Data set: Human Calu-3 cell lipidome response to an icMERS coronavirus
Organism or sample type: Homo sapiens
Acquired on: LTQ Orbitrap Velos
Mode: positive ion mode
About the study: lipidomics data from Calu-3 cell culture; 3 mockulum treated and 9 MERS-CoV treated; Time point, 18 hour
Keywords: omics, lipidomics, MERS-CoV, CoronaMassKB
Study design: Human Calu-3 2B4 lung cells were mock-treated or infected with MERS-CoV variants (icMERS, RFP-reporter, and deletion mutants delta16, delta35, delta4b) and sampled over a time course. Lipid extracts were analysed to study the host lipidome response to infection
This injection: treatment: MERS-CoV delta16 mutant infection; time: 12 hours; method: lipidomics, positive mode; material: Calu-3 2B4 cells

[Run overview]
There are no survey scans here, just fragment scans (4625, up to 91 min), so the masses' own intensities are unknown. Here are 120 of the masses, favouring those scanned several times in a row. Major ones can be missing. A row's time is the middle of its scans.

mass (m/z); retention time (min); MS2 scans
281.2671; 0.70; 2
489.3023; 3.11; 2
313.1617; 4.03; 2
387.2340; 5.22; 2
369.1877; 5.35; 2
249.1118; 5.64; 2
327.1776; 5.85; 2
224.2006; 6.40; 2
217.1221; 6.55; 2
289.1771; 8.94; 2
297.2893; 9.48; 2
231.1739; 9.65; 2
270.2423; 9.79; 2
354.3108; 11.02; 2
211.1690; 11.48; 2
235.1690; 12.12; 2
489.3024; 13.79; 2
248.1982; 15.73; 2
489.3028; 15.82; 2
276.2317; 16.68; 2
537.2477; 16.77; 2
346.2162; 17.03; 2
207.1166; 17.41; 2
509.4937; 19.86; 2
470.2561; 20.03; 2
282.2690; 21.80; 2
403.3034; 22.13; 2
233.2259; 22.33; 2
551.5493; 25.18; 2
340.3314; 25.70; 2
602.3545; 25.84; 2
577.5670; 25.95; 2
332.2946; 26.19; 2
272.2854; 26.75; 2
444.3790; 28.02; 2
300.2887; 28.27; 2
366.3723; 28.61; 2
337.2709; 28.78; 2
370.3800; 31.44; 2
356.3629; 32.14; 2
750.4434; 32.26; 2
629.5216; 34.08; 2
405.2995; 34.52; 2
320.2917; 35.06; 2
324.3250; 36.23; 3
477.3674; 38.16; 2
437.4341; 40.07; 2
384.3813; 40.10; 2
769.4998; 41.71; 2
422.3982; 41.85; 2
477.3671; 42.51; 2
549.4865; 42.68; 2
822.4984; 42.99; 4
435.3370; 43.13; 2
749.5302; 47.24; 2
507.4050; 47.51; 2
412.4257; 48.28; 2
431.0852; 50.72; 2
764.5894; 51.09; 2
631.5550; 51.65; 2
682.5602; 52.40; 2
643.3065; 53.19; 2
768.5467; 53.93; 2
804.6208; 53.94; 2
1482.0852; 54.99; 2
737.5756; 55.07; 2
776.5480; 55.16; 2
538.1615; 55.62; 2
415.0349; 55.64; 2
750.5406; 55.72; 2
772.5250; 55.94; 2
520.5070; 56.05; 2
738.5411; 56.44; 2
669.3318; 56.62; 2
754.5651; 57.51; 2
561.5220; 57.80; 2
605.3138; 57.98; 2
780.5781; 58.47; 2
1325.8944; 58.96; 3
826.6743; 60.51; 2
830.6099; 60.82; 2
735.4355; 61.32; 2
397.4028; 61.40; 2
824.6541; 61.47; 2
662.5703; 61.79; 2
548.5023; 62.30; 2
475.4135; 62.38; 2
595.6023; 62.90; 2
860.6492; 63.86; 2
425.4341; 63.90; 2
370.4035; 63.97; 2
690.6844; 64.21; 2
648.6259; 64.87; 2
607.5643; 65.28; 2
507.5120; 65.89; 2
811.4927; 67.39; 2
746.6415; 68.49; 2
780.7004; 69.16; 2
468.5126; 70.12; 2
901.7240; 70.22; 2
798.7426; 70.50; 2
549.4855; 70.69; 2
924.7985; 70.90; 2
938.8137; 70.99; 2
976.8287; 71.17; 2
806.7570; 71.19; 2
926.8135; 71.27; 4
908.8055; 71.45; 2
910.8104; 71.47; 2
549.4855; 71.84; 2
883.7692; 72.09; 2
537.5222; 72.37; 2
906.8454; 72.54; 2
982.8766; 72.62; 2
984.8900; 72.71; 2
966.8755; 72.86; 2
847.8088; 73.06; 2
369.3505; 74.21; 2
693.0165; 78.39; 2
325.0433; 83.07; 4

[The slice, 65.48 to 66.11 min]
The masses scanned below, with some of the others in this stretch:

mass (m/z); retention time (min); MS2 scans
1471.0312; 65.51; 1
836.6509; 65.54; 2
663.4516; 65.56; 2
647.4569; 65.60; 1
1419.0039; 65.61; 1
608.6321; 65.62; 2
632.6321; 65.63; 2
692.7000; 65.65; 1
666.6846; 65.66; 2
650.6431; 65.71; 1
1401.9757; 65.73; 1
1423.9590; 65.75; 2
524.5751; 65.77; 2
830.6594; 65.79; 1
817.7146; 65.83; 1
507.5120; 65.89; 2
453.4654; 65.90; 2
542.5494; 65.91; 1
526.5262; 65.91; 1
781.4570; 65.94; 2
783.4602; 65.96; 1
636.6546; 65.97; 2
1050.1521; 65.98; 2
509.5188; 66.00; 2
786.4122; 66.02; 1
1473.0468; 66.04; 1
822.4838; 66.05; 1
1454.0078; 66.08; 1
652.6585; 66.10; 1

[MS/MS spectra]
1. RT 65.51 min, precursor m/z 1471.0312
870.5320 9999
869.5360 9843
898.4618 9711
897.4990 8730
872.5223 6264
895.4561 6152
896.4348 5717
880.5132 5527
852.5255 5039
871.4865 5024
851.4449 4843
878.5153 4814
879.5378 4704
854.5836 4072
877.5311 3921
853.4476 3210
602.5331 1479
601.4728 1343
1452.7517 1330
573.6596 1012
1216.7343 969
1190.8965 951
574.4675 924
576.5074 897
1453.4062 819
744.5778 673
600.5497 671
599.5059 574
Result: Tentative composition C81H150NO17P2+. This scan alone may not settle the call. Much of the strong signal is not assigned to this ion.

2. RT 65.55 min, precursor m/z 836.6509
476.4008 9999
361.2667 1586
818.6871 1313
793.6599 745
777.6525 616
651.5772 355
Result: Composition C49H91NO7P+; not identified further. This scan alone may not settle the call.
Peak assignments:
- 777.6525 C48H90O5P+ (loss of CHNO2)

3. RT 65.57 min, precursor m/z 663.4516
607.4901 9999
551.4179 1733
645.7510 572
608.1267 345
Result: Composition C42H64O4P+; not identified further. This scan alone may not settle the call. Much of the strong signal is not assigned to this ion.

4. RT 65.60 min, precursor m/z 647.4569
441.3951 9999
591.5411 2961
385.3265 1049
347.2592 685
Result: Composition C42H64O3P+; not identified further. This scan alone may not settle the call.

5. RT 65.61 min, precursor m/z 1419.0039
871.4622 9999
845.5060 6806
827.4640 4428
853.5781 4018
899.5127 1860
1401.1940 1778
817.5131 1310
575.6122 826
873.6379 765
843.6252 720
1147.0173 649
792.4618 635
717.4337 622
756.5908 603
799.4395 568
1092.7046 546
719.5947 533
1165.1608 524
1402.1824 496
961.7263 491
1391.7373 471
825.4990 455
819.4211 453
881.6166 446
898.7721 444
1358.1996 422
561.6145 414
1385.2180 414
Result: Tentative composition C77H146NO17P2+. Much of the strong signal is not assigned to this ion.

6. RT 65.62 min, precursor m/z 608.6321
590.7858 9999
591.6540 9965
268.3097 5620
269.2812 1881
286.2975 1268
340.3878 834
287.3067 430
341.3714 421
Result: Reads as inorganic or metal-containing ion. This scan alone may not settle the call.

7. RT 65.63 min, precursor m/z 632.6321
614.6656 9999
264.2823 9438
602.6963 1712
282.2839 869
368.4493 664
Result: Composition C42H82NO2+; not identified further. This scan alone may not settle the call.

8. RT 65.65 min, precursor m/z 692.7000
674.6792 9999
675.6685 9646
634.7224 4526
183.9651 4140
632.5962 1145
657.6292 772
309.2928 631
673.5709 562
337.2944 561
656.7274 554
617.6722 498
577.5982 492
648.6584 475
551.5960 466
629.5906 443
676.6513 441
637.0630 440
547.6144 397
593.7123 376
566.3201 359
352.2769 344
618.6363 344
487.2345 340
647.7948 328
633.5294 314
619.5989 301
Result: Reads as inorganic or metal-containing ion.

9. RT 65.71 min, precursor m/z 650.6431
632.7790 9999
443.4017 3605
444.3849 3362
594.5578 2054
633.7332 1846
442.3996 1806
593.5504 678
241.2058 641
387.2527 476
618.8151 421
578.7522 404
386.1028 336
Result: Tentative composition C42H84NO3+. This scan alone may not settle the call.

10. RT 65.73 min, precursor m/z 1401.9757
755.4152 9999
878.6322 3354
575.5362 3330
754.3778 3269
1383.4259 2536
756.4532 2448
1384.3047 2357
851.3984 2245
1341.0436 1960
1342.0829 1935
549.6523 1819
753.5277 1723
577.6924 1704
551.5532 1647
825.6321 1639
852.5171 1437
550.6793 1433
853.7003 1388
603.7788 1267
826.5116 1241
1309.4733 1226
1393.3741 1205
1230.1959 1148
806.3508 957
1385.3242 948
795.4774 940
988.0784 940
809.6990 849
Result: Tentative composition C77H143O17P2+. This ion alone may not settle the call. Much of the strong signal is not assigned to this ion.

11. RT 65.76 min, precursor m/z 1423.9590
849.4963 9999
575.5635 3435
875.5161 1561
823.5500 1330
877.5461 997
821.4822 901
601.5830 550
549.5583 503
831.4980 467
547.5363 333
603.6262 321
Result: Tentative composition C77H142NaO17P2+. This scan alone may not settle the call. Much of the strong signal is not assigned to this ion.

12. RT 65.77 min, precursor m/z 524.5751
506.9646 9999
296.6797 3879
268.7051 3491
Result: Tentative composition C35H74NO+.

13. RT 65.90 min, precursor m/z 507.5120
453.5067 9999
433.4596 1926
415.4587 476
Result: Tentative composition C34H67O2+. This scan alone may not settle the call.

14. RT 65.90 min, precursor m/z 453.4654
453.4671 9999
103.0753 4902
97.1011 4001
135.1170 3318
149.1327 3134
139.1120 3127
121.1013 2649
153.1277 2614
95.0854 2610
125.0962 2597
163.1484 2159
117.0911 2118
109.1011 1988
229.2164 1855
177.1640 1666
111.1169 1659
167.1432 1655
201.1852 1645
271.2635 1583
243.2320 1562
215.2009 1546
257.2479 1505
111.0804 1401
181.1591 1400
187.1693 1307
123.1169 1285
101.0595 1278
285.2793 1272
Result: Tentative composition C30H61O2+. Likely class: Fatty Acyls.
Peak assignments:
- 453.4671 precursor
- 285.2793 C18H37O2+
- 271.2635 C17H35O2+
- 257.2479 C16H33O2+
- 243.2320 C15H31O2+
- 229.2164 C14H29O2+
- 215.2009 C13H27O2+
- 201.1852 C12H25O2+
- 187.1693 C11H23O2+
- 181.1591 C12H21O+
- 177.1640 C13H21+
- 167.1432 C11H19O+
- 163.1484 C12H19+
- 153.1277 C10H17O+
- 149.1327 C11H17+
- 139.1120 C9H15O+
- 135.1170 C10H15+
- 125.0962 C8H13O+
- 123.1169 C9H15+
- 121.1013 C9H13+
- 117.0911 C6H13O2+
- 111.1169 C8H15+
- 111.0804 C7H11O+
- 109.1011 C8H13+
- 103.0753 C5H11O2+
- 101.0595 C5H9O2+
- 97.1011 C7H13+
- 95.0854 C7H11+

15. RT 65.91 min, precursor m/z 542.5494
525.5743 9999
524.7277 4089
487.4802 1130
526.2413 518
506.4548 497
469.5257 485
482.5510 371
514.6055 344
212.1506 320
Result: Tentative composition C34H72NO3+. This scan alone may not settle the call. Much of the strong signal is not assigned to this ion.

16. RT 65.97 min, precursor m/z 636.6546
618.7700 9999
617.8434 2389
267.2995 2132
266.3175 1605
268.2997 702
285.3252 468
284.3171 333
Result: Reads as inorganic or metal-containing ion. This scan alone may not settle the call.

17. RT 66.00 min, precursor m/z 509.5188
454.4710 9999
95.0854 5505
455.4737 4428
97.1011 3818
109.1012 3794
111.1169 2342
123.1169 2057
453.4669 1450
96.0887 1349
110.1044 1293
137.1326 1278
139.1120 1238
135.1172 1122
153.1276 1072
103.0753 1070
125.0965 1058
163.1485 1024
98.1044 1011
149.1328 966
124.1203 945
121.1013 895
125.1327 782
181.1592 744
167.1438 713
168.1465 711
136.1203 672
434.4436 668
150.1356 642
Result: Low-mass fragments fit 167.1438 C11H19O+, 163.1485 C12H19+, 153.1276 C10H17O+, 149.1328 C11H17+, 139.1120 C9H15O+, 137.1326 C10H17+, 135.1172 C10H15+, 125.1327 C9H17+, 125.0965 C8H13O+, 123.1169 C9H15+, 121.1013 C9H13+, 111.1169 C8H15+, 109.1012 C8H13+, 103.0753 C5H11O2+, 97.1011 C7H13+, 95.0854 C7H11+. No formula scored well. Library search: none.

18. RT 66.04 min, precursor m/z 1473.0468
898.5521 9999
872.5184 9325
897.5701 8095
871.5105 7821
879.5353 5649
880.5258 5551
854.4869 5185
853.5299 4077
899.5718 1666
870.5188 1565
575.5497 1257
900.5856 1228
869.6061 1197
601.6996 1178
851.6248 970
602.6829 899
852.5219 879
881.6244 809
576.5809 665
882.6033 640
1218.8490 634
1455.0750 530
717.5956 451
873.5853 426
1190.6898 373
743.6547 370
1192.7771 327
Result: Tentative composition C81H152NO17P2+. This scan alone may not settle the call. Much of the strong signal is not assigned to this ion.

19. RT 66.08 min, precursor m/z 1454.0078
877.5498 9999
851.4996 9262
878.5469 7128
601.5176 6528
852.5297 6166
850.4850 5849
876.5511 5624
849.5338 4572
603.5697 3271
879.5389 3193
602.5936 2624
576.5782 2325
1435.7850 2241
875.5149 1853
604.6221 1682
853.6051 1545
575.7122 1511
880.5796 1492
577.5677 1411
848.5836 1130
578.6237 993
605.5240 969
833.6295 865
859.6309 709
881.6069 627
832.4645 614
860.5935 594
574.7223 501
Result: Tentative composition C81H147O17P2+. This ion alone may not settle the call. Much of the strong signal is not assigned to this ion.

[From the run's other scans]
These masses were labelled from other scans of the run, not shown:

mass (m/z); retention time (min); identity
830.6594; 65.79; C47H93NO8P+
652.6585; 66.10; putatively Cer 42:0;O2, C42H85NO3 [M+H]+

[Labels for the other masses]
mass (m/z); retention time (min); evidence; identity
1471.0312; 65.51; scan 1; tentatively C81H150NO17P2+ (the spectrum may be mixed)
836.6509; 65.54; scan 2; probably C49H91NO7P+
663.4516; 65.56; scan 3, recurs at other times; probably C42H64O4P+ (the spectrum may be mixed) (perhaps background, or a peak's tail)
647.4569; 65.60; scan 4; probably C42H64O3P+
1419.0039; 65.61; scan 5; tentatively C77H146NO17P2+ (the spectrum may be mixed)
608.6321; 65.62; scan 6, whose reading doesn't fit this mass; no label
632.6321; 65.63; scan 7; probably C42H82NO2+
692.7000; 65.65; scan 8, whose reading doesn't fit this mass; no label
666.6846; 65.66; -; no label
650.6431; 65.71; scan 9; tentatively C42H84NO3+
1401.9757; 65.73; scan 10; tentatively C77H143O17P2+ (the spectrum may be mixed)
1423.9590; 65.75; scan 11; tentatively C77H142NaO17P2+ (the spectrum may be mixed)
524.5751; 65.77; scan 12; tentatively C35H74NO+
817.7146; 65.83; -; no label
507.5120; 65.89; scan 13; tentatively C34H67O2+
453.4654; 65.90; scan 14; tentatively C30H61O2+
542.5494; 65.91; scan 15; tentatively C34H72NO3+ (the spectrum may be mixed)
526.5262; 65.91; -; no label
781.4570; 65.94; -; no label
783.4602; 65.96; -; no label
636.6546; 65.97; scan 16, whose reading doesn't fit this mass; no label
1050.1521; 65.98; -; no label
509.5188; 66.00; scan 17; no label
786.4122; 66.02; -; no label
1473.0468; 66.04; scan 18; tentatively C81H152NO17P2+ (the spectrum may be mixed)
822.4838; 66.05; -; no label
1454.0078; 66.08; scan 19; tentatively C81H147O17P2+ (the spectrum may be mixed)